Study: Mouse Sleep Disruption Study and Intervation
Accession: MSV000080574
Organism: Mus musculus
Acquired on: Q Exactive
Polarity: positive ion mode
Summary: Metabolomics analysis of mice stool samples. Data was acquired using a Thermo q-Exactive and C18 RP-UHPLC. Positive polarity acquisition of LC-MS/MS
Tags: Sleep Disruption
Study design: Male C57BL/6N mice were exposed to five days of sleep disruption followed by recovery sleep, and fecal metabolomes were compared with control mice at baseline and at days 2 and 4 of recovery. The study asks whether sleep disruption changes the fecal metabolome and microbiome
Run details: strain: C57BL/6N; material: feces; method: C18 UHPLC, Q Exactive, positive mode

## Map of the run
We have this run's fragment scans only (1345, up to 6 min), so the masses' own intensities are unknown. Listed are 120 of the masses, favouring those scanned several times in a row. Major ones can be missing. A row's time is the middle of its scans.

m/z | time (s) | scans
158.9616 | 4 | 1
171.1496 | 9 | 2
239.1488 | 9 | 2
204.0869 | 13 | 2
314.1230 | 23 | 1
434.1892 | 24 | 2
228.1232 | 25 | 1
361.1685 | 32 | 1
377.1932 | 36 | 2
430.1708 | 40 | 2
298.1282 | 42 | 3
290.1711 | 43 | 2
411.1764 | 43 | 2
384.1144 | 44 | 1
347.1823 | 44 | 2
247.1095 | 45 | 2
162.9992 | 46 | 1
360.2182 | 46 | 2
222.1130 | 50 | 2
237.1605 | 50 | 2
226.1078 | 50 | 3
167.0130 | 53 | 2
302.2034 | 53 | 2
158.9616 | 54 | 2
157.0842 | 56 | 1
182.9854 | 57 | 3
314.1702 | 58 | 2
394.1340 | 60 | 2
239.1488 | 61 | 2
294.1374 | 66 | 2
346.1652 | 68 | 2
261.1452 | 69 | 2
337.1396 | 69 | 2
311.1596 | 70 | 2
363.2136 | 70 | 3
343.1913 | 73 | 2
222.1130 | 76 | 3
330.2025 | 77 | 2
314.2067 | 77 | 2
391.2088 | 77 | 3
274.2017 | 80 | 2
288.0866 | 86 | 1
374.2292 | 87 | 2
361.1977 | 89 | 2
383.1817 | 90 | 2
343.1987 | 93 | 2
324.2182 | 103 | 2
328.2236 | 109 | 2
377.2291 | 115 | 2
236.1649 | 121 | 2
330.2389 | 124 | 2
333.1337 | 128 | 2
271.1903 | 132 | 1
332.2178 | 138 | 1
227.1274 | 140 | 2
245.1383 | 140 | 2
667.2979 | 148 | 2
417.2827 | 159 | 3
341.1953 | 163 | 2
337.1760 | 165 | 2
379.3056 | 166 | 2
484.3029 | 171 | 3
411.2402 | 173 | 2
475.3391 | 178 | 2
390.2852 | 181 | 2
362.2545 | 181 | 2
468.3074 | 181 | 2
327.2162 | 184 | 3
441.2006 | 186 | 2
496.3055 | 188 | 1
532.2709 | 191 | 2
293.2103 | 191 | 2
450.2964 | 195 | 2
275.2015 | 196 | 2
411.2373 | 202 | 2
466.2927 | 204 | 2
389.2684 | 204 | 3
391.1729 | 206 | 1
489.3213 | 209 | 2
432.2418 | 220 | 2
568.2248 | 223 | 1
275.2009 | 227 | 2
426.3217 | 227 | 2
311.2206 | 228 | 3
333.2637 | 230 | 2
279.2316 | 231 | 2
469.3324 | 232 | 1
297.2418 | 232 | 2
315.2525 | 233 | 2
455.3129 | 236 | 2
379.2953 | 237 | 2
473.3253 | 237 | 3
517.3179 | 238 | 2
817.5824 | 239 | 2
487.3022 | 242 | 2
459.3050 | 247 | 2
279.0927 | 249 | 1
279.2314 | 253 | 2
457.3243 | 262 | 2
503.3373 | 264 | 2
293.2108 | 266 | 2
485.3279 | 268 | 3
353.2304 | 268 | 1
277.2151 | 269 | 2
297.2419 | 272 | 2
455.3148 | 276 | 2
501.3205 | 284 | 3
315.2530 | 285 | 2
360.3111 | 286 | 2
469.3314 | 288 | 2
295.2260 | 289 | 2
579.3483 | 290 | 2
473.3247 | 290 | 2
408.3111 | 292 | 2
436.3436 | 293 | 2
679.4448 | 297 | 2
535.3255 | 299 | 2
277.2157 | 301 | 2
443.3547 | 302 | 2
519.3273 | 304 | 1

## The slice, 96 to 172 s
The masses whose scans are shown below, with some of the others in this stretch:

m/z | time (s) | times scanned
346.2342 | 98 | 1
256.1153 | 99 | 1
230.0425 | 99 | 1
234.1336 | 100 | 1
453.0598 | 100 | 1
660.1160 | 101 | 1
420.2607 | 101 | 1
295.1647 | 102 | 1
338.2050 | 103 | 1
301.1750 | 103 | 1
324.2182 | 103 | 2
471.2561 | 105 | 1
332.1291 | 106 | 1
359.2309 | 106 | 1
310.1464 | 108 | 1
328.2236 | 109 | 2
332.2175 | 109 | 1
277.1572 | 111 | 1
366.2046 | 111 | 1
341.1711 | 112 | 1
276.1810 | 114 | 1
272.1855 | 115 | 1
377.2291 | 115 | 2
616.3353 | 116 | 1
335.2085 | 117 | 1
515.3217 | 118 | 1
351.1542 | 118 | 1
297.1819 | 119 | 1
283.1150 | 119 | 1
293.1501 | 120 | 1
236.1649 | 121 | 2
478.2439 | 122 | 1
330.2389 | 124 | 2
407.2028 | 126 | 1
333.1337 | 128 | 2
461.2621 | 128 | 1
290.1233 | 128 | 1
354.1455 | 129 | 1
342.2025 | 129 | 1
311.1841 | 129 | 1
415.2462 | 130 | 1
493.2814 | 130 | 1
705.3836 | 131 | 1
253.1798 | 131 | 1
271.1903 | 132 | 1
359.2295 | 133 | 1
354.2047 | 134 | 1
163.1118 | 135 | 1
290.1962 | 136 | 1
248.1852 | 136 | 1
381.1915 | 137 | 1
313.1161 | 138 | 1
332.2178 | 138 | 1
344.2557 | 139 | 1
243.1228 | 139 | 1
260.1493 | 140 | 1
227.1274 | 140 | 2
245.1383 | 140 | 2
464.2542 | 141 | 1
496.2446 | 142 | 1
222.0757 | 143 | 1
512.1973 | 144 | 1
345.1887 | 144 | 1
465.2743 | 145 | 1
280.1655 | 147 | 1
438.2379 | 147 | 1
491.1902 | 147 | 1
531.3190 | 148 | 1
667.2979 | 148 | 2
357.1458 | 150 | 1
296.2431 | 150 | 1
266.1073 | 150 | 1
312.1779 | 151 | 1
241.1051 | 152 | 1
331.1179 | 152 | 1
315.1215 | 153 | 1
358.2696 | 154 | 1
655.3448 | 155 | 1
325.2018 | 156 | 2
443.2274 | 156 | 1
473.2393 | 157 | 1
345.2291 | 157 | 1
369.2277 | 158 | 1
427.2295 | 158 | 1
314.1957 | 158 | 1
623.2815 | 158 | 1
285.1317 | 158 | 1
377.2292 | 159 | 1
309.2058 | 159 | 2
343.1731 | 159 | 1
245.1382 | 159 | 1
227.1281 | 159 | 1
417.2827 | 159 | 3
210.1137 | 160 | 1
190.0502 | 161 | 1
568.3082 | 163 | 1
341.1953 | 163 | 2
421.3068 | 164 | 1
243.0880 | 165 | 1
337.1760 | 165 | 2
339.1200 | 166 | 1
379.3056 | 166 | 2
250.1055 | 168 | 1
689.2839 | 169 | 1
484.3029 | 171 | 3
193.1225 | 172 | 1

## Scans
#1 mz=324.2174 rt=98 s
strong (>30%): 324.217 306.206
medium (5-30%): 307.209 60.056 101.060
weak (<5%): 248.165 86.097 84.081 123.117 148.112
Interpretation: Best ion formula, uncertain: C18H30NO4+.
Assigned peaks: 324.217 C18H30NO4+ (precursor) | 306.206 C18H28NO3+ loss of H2O | 248.165 C15H22NO2+ loss of C3H8O2 | 148.112 C10H14N+ | 123.117 C9H15+ | 101.060 C5H9O2+ | 86.097 C5H12N+ | 84.081 C5H10N+

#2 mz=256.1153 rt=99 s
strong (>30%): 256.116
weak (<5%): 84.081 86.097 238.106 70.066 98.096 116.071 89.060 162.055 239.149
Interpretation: Best ion formula, uncertain: C10H19NNaO5+.
Assigned peaks: 256.116 C10H19NNaO5+ (precursor) | 238.106 C10H17NNaO4+ loss of H2O | 116.071 C5H10NO2+ | 98.096 C6H12N+ | 89.060 C4H9O2+ | 86.097 C5H12N+ | 84.081 C5H10N+ | 70.066 C4H8N+
Ranked candidates for C10H19NO5 [M+Na]+: 0.43 Hopantenic acid, CC(C)(CO)C(O)C(=O)NCCCC(=O)O | 0.57 none of these

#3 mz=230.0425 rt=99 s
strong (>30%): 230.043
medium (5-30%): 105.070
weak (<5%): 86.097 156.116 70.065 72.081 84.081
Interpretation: Best ion formula, uncertain: C10H9NNaO4+. This ion alone may not settle the call.

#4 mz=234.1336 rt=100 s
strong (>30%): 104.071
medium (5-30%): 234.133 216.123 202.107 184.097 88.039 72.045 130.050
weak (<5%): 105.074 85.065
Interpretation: [M+H]+ of C10H19NO5; best candidate, uncertain: Methyl pantothenate, COC(=O)CCNC(=O)C(O)C(C)(C)CO. Class: Carboxylic acids and derivatives.
Assigned peaks: 234.133 C10H20NO5+ (precursor) | 216.123 C10H18NO4+ loss of H2O | 202.107 C9H16NO4+ loss of CH4O | 184.097 C9H14NO3+ | 130.050 C5H8NO3+ | 104.071 C4H10NO2+ | 88.039 C3H6NO2+ | 85.065 C5H9O+ | 72.045 C3H6NO+
Ranked candidates for C10H19NO5 [M+H]+: 0.65 Methyl pantothenate, COC(=O)CCNC(=O)C(O)C(C)(C)CO | 0.35 none of these

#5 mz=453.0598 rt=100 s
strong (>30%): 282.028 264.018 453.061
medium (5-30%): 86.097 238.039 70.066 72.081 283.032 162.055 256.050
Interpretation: Candidate ion formulas, none certain: C18H17N2O10S+ 0.60. Top candidate: [M+H]+ of C18H16N2O10S. Assuming C18H17N2O10S+: assigned product ions: 282.028 C8H12NO8S+, 264.018 C8H10NO7S+, 162.055 C9H8NO2+, 72.081 C4H10N+, 70.066 C4H8N+.

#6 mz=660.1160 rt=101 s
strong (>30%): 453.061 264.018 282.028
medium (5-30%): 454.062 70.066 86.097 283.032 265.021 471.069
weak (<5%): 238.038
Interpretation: Candidate ion formulas, none certain: C25H30N3O14S2+ 0.35. By mass alone: 86.097 C5H12N+, 70.066 C4H8N+.

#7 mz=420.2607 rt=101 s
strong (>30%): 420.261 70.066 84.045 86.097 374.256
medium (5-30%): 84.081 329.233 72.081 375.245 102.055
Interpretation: Losses from the precursor: CH2O2 to 374.256. By mass alone: 102.055 C4H8NO2+, 86.097 C5H12N+, 84.081 C5H10N+, 84.045 C4H6NO+, 72.081 C4H10N+, 70.066 C4H8N+. Often a marker: 86.097 (leucine or isoleucine immonium), 84.081 (lysine or pipecolate immonium), 84.045 (glutamate or glutamine fragment); isomers are possible.

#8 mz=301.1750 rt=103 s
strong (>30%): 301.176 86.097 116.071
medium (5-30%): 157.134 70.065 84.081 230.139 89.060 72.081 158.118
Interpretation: Ion C14H25N2O5+, likely [M+H]+ of C14H24N2O5; structure open. Class: Carboxylic acids and derivatives.
Assigned peaks: 301.176 C14H25N2O5+ (precursor) | 230.139 C11H20NO4+ loss of C3H5NO | 158.118 C8H16NO2+ | 157.134 C8H17N2O+ | 116.071 C5H10NO2+ | 89.060 C4H9O2+ | 86.097 C5H12N+ | 84.081 C5H10N+ | 72.081 C4H10N+ | 70.065 C4H8N+

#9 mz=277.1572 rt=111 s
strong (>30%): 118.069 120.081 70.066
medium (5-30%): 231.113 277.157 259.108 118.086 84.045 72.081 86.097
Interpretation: Ion C12H25N2O3S+, likely [M+H]+ of C12H24N2O3S; structure open. Class: Carboxylic acids and derivatives.
Assigned peaks: 277.157 C12H25N2O3S+ (precursor) | 120.081 C8H10N+ | 118.086 C5H12NO2+ | 118.069 C5H12NS+ | 86.097 C5H12N+ | 84.045 C4H6NO+ | 72.081 C4H10N+ | 70.066 C4H8N+
Ranked candidates for C12H24N2O3S [M+H]+: 0.15 CCC(C)C(NC(=O)C(CCSC)NC)C(=O)O (in silico) | 0.04 CNC(CCSC)C(=O)NC(CC(C)C)C(=O)O (in silico) | 0.81 none of these

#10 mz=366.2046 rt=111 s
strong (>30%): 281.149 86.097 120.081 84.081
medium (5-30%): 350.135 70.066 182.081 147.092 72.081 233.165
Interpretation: Ion C18H28N3O5+, likely [M+H]+ of C18H27N3O5; structure open. Class: Polypeptides.
Assigned peaks: 281.149 C14H21N2O4+ loss of C4H7NO | 233.165 C14H21N2O+ | 182.081 C9H12NO3+ | 147.092 C9H11N2+ | 120.081 C8H10N+ | 86.097 C5H12N+ | 84.081 C5H10N+ | 72.081 C4H10N+ | 70.066 C4H8N+

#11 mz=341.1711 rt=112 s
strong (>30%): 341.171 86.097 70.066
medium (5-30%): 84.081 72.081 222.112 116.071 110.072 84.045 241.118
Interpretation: Ion C16H25N2O6+, likely [M+H]+ of C16H24N2O6; structure open.
Assigned peaks: 341.171 C16H25N2O6+ (precursor) | 241.118 C11H17N2O4+ | 222.112 C12H16NO3+ | 116.071 C5H10NO2+ | 86.097 C5H12N+ | 84.081 C5H10N+ | 84.045 C4H6NO+ | 72.081 C4H10N+ | 70.066 C4H8N+
Ranked candidates for C16H24N2O6 [M+H]+: 0.11 Miridesap, O=C(O)C1CCCN1C(=O)CCCCC(=O)N1CCCC1C(=O)O | 0.89 none of these

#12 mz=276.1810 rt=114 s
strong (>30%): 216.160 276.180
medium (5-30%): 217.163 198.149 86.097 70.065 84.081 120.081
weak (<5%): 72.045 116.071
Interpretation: Ion C13H26NO5+, likely [M+H]+ of C13H25NO5; structure open.
Assigned peaks: 276.180 C13H26NO5+ (precursor) | 216.160 C11H22NO3+ loss of C2H4O2 | 198.149 C11H20NO2+ loss of C2H6O3 | 120.081 C8H10N+ | 86.097 C5H12N+ | 84.081 C5H10N+ | 70.065 C4H8N+

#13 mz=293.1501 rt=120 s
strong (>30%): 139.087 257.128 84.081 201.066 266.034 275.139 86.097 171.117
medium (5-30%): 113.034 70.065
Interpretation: Ion C15H21N2O4+, likely [M+H]+ of C15H20N2O4; structure open.
Assigned peaks: 275.139 C15H19N2O3+ loss of H2O | 257.128 C15H17N2O2+ loss of 2 H2O | 171.117 C13H15+ | 139.087 C7H11N2O+ | 113.034 C4H5N2O2+ | 86.097 C5H12N+ | 84.081 C5H10N+ | 70.065 C4H8N+

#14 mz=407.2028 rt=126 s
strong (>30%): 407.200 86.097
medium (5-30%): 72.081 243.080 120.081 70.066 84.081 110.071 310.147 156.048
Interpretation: By mass alone: 120.081 C8H10N+, 110.071 C5H8N3+, 86.097 C5H12N+, 84.081 C5H10N+, 72.081 C4H10N+, 70.066 C4H8N+. Often a marker: 120.081 (phenylalanine immonium), 110.071 (histidine immonium), 86.097 (leucine or isoleucine immonium); isomers are possible.

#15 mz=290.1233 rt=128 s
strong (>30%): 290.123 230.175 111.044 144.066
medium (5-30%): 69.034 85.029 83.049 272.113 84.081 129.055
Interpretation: The ion is C12H20NO7+.
Assigned peaks: 290.123 C12H20NO7+ (precursor) | 272.113 C12H18NO6+ loss of H2O | 144.066 C6H10NO3+ | 129.055 C6H9O3+ | 111.044 C6H7O2+ | 85.029 C4H5O2+ | 84.081 C5H10N+ | 83.049 C5H7O+ | 69.034 C4H5O+

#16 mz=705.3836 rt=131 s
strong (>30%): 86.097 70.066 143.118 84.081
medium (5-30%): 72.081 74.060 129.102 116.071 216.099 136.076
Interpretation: By mass alone: 116.071 C5H10NO2+, 86.097 C5H12N+, 84.081 C5H10N+, 74.060 C3H8NO+, 72.081 C4H10N+, 70.066 C4H8N+. Often a marker: 86.097 (leucine or isoleucine immonium), 84.081 (lysine or pipecolate immonium), 70.066 (proline immonium); isomers are possible.

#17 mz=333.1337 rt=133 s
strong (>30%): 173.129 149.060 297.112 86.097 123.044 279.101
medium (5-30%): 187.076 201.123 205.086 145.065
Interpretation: Candidate ion formulas, none certain: C10H27N2O6P2+ 0.09. Losses from the precursor: 2 H2O to 297.112, 3 H2O to 279.101, C6H10O4 to 187.076. By mass alone: 86.097 C5H12N+. Often a marker: 86.097 (leucine or isoleucine immonium); isomers are possible.

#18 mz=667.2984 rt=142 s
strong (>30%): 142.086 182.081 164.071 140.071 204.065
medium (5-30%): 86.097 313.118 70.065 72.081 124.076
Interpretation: Best ion formula, uncertain: C34H43N4O10+. This scan alone may not settle the call.
Assigned peaks: 313.118 C17H17N2O4+ | 204.065 C11H10NO3+ | 182.081 C9H12NO3+ | 164.071 C9H10NO2+ | 142.086 C7H12NO2+ | 140.071 C7H10NO2+ | 124.076 C7H10NO+ | 86.097 C5H12N+ | 72.081 C4H10N+ | 70.065 C4H8N+

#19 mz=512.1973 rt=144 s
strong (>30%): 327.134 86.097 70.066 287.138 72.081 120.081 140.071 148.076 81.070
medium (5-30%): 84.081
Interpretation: By mass alone: 120.081 C8H10N+, 86.097 C5H12N+, 84.081 C5H10N+, 81.070 C6H9+, 72.081 C4H10N+, 70.066 C4H8N+. Often a marker: 120.081 (phenylalanine immonium), 86.097 (leucine or isoleucine immonium), 84.081 (lysine or pipecolate immonium); isomers are possible.

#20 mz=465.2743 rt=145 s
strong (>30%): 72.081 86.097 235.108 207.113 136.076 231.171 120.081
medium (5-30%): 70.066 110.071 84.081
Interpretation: Ion C23H37N4O6+, likely [M+H]+ of C23H36N4O6; structure open.
Assigned peaks: 235.108 C12H15N2O3+ | 231.171 C11H23N2O3+ | 207.113 C11H15N2O2+ | 136.076 C8H10NO+ | 120.081 C8H10N+ | 110.071 C5H8N3+ | 86.097 C5H12N+ | 84.081 C5H10N+ | 72.081 C4H10N+ | 70.066 C4H8N+

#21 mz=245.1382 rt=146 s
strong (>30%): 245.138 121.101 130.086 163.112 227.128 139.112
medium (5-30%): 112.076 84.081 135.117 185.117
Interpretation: Losses from the precursor: H2O to 227.128, C2H4O2 to 185.117. By mass alone: 135.117 C10H15+, 84.081 C5H10N+. Often a marker: 84.081 (lysine or pipecolate immonium); isomers are possible.

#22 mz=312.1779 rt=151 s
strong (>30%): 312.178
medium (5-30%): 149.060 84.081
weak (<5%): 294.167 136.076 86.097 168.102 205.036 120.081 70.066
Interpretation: Ion C14H27NNaO5+, likely [M+Na]+ of C14H27NO5; structure open. This ion alone may not settle the call.
Assigned peaks: 312.178 C14H27NNaO5+ (precursor) | 294.167 C14H25NNaO4+ loss of H2O | 168.102 C9H14NO2+ | 149.060 C9H9O2+ | 136.076 C8H10NO+ | 120.081 C8H10N+ | 86.097 C5H12N+ | 84.081 C5H10N+ | 70.066 C4H8N+

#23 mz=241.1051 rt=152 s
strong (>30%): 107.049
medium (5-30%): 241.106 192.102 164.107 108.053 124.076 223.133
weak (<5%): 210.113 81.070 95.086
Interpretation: Ion C10H18NaO5+, likely [M+Na]+ of C10H18O5; structure open. This ion alone may not settle the call.
Assigned peaks: 241.106 C10H18NaO5+ (precursor) | 107.049 C7H7O+ | 81.070 C6H9+

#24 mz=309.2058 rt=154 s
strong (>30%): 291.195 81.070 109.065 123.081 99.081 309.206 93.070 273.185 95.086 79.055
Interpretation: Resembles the [M+H-H2O]+ spectrum of FA 18:3;O2 (m/z 293.2111); the precursor differs by +O. 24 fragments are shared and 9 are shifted. Ion formula C18H29O4+. The scaffold is a hypothesis.
Assigned peaks: 309.206 C18H29O4+ (precursor) | 291.195 C18H27O3+ loss of H2O | 123.081 C8H11O+ | 109.065 C7H9O+ | 99.081 C6H11O+ | 95.086 C7H11+ | 93.070 C7H9+ | 81.070 C6H9+ | 79.055 C6H7+

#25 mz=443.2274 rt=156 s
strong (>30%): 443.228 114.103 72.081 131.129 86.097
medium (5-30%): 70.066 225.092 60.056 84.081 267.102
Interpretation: Ion C23H31N4O5+, likely [M+H]+ of C23H30N4O5; structure open.
Assigned peaks: 443.228 C23H31N4O5+ (precursor) | 267.102 C17H15O3+ | 225.092 C15H13O2+ | 131.129 C5H15N4+ | 114.103 C5H12N3+ | 86.097 C5H12N+ | 84.081 C5H10N+ | 72.081 C4H10N+ | 70.066 C4H8N+

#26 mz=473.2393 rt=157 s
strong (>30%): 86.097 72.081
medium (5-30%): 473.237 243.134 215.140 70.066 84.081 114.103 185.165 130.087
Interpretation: Ion C24H33N4O6+, likely [M+H]+ of C24H32N4O6; structure open. This scan alone may not settle the call.
Assigned peaks: 473.237 C24H33N4O6+ (precursor) | 243.134 C11H19N2O4+ | 215.140 C10H19N2O3+ | 185.165 C10H21N2O+ | 130.087 C6H12NO2+ | 114.103 C5H12N3+ | 86.097 C5H12N+ | 84.081 C5H10N+ | 72.081 C4H10N+ | 70.066 C4H8N+

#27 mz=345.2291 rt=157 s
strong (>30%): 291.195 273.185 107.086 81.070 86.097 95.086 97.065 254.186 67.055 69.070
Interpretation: Candidate ion formulas, none certain: C19H29N4O2+ 0.34. By mass alone: 107.086 C8H11+, 97.065 C6H9O+, 95.086 C7H11+, 86.097 C5H12N+, 81.070 C6H9+, 69.070 C5H9+, 67.055 C5H7+. Often a marker: 86.097 (leucine or isoleucine immonium); isomers are possible.

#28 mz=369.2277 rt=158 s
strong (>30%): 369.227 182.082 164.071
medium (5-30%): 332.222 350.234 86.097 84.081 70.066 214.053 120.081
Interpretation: By mass alone: 120.081 C8H10N+, 86.097 C5H12N+, 84.081 C5H10N+, 70.066 C4H8N+. Often a marker: 120.081 (phenylalanine immonium), 86.097 (leucine or isoleucine immonium), 84.081 (lysine or pipecolate immonium); isomers are possible.

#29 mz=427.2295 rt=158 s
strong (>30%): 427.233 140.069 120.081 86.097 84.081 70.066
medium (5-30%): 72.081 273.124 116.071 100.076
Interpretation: By mass alone: 120.081 C8H10N+, 116.071 C5H10NO2+, 86.097 C5H12N+, 84.081 C5H10N+, 72.081 C4H10N+, 70.066 C4H8N+. Often a marker: 120.081 (phenylalanine immonium), 86.097 (leucine or isoleucine immonium), 84.081 (lysine or pipecolate immonium); isomers are possible.

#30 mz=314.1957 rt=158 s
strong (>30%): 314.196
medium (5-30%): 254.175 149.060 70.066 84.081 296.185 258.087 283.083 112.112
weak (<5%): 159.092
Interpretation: Candidate ion formulas, none certain: C16H28NO5+ 0.90. Top candidate: [M+H]+ of C16H27NO5. Assuming C16H28NO5+: fragments: 296.185 C16H26NO4+, 254.175 C14H24NO3+, 149.060 C9H9O2+, 112.112 C7H14N+, 84.081 C5H10N+, 70.066 C4H8N+. Losses from the precursor: H2O to 296.185, C2H4O2 to 254.175.

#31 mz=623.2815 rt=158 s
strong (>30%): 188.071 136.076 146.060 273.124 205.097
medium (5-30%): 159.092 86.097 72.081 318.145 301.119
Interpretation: Best ion formula, uncertain: C31H39N6O8+.
Assigned peaks: 318.145 C16H20N3O4+ | 273.124 C15H17N2O3+ | 205.097 C11H13N2O2+ | 188.071 C11H10NO2+ | 159.092 C10H11N2+ | 146.060 C9H8NO+ | 136.076 C8H10NO+ | 86.097 C5H12N+ | 72.081 C4H10N+

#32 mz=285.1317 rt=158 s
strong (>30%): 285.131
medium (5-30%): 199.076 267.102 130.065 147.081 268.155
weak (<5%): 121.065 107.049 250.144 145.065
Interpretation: Best ion formula, uncertain: C12H22NaO6+. This ion alone may not settle the call.

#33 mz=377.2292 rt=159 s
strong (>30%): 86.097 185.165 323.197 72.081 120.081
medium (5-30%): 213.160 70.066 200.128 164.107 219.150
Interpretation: Ion C17H33N2O7+, likely [M+H]+ of C17H32N2O7; structure open. This scan alone may not settle the call.
Assigned peaks: 323.197 C17H27N2O4+ loss of 3 H2O | 213.160 C11H21N2O2+ | 200.128 C10H18NO3+ | 185.165 C10H21N2O+ | 164.107 C10H14NO+ | 120.081 C8H10N+ | 86.097 C5H12N+ | 72.081 C4H10N+ | 70.066 C4H8N+

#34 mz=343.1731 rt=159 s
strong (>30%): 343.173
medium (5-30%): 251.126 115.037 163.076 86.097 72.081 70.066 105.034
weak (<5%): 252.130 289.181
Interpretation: By mass alone: 86.097 C5H12N+, 72.081 C4H10N+, 70.066 C4H8N+. Often a marker: 86.097 (leucine or isoleucine immonium), 70.066 (proline immonium); isomers are possible.

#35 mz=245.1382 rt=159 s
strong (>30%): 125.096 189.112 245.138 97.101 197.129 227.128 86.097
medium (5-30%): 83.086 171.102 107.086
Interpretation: Losses from the precursor: H2O to 227.128, C6H10O5 to 83.086. By mass alone: 125.096 C8H13O+, 107.086 C8H11+, 97.101 C7H13+, 86.097 C5H12N+, 83.086 C6H11+. Often a marker: 86.097 (leucine or isoleucine immonium); isomers are possible.

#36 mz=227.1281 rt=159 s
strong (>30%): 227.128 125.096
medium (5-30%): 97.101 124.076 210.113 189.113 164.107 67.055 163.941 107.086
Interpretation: By mass alone: 125.096 C8H13O+, 107.086 C8H11+, 97.101 C7H13+, 67.055 C5H7+.

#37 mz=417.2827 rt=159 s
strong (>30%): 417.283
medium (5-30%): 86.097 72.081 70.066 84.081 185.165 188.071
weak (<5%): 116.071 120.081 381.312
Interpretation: By mass alone: 120.081 C8H10N+, 116.071 C5H10NO2+, 86.097 C5H12N+, 84.081 C5H10N+, 72.081 C4H10N+, 70.066 C4H8N+. Often a marker: 120.081 (phenylalanine immonium), 86.097 (leucine or isoleucine immonium), 84.081 (lysine or pipecolate immonium); isomers are possible.

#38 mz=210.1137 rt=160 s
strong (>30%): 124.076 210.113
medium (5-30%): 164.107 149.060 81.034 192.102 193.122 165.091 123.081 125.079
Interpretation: Ion C11H16NO3+, likely [M+H]+ of C11H15NO3; structure open.
Assigned peaks: 210.113 C11H16NO3+ (precursor) | 192.102 C11H14NO2+ loss of H2O | 165.091 C10H13O2+ loss of CH3NO | 164.107 C10H14NO+ loss of CH2O2 | 149.060 C9H9O2+ loss of C2H7NO | 124.076 C7H10NO+ loss of C4H6O2 | 123.081 C8H11O+ loss of C3H5NO2 | 81.034 C5H5O+

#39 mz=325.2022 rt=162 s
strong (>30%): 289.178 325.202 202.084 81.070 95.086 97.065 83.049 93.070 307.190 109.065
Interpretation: By mass alone: 109.065 C7H9O+, 97.065 C6H9O+, 95.086 C7H11+, 93.070 C7H9+, 83.049 C5H7O+, 81.070 C6H9+.

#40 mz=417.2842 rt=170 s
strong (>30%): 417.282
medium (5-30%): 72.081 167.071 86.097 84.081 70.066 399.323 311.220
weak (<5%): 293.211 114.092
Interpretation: By mass alone: 114.092 C6H12NO+, 86.097 C5H12N+, 84.081 C5H10N+, 72.081 C4H10N+, 70.066 C4H8N+. Often a marker: 86.097 (leucine or isoleucine immonium), 84.081 (lysine or pipecolate immonium), 70.066 (proline immonium); isomers are possible.

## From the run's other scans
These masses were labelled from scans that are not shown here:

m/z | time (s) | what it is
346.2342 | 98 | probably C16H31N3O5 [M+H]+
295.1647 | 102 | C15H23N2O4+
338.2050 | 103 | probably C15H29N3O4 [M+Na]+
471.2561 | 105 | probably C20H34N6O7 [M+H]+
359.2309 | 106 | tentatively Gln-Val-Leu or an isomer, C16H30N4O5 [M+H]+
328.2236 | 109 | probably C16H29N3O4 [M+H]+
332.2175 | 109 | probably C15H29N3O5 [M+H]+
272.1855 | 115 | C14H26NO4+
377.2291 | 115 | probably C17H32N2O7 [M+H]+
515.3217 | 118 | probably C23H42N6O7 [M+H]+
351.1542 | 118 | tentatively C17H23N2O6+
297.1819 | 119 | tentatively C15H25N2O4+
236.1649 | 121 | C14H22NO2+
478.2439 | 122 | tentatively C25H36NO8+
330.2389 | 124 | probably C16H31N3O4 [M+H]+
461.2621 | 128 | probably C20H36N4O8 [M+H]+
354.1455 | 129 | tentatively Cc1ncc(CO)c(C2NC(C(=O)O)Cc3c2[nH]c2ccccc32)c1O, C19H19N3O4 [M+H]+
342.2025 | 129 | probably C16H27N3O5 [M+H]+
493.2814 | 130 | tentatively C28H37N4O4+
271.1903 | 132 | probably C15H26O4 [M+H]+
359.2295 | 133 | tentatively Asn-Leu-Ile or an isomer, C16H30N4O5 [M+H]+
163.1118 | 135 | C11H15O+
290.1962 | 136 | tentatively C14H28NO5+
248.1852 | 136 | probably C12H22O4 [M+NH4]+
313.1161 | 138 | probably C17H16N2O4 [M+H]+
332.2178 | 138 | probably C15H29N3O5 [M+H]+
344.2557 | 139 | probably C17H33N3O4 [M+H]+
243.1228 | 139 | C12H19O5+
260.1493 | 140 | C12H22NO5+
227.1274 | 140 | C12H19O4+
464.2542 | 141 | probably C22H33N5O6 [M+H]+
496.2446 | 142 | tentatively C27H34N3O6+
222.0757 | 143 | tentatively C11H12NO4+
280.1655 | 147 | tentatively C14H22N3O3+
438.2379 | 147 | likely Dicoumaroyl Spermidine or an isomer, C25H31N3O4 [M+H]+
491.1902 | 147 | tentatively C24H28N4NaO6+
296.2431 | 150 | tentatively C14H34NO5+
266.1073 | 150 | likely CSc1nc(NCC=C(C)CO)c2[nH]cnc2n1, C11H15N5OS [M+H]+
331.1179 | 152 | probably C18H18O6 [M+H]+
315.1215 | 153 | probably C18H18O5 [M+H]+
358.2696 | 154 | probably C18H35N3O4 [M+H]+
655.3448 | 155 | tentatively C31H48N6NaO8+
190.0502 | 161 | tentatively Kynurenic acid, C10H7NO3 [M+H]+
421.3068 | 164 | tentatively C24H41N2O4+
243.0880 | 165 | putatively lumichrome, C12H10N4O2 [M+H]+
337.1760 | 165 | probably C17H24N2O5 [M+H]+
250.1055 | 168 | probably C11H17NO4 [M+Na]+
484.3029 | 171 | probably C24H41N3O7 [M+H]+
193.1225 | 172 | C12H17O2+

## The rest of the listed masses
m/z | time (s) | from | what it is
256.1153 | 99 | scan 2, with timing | probably [M+Na]+ of the molecule that gives 234.1336 (tentatively Methyl pantothenate)
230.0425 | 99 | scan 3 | tentatively C10H9NNaO4+
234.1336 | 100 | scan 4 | tentatively Methyl pantothenate, C10H19NO5 [M+H]+
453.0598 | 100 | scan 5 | not assigned
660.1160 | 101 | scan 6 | not assigned
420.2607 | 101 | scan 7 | not assigned
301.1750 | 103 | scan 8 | probably C14H24N2O5 [M+H]+
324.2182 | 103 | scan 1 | tentatively C18H30NO4+
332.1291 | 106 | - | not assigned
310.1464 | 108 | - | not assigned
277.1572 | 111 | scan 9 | probably C12H24N2O3S [M+H]+
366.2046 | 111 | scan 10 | probably C18H27N3O5 [M+H]+
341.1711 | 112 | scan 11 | probably C16H24N2O6 [M+H]+
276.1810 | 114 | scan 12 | probably C13H25NO5 [M+H]+
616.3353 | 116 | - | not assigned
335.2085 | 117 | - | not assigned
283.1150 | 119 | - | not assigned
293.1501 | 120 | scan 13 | probably C15H20N2O4 [M+H]+
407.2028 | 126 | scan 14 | not assigned
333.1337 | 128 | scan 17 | not assigned
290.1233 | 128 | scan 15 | C12H20NO7+
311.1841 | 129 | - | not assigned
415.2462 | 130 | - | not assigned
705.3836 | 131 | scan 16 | not assigned
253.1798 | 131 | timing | probably [M+H-H2O]+ of the molecule that gives 271.1903 (C15H26O4)
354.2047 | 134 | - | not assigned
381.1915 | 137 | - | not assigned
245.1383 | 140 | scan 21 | not assigned
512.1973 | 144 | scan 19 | not assigned
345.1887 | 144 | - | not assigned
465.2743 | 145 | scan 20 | probably C23H36N4O6 [M+H]+
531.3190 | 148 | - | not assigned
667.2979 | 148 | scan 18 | tentatively C34H43N4O10+
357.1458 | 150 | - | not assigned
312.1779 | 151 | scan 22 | probably C14H27NO5 [M+Na]+
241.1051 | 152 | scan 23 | probably C10H18O5 [M+Na]+
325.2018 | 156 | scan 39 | not assigned
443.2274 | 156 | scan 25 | probably C23H30N4O5 [M+H]+
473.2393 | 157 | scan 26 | probably C24H32N4O6 [M+H]+
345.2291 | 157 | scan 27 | not assigned
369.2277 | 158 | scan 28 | not assigned
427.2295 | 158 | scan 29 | not assigned
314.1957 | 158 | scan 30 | not assigned
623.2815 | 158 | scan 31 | tentatively C31H39N6O8+
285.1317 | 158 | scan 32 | tentatively C12H22NaO6+
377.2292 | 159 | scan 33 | probably C17H32N2O7 [M+H]+
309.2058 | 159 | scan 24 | C18H29O4+
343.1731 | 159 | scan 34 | not assigned
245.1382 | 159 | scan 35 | not assigned
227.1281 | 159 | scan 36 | not assigned
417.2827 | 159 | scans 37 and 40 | not assigned
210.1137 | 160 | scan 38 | probably C11H15NO3 [M+H]+
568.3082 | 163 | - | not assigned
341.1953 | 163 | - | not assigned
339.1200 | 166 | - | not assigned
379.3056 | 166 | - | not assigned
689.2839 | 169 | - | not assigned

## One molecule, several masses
- At 100 s, 2 masses probably come from one molecule, tentatively Methyl pantothenate (C10H19NO5): 234.1336 [M+H]+ and 256.1153 [M+Na]+.
- At 132 s, 2 masses probably come from one molecule, C15H26O4: 271.1903 [M+H]+ and 253.1798 [M+H-H2O]+.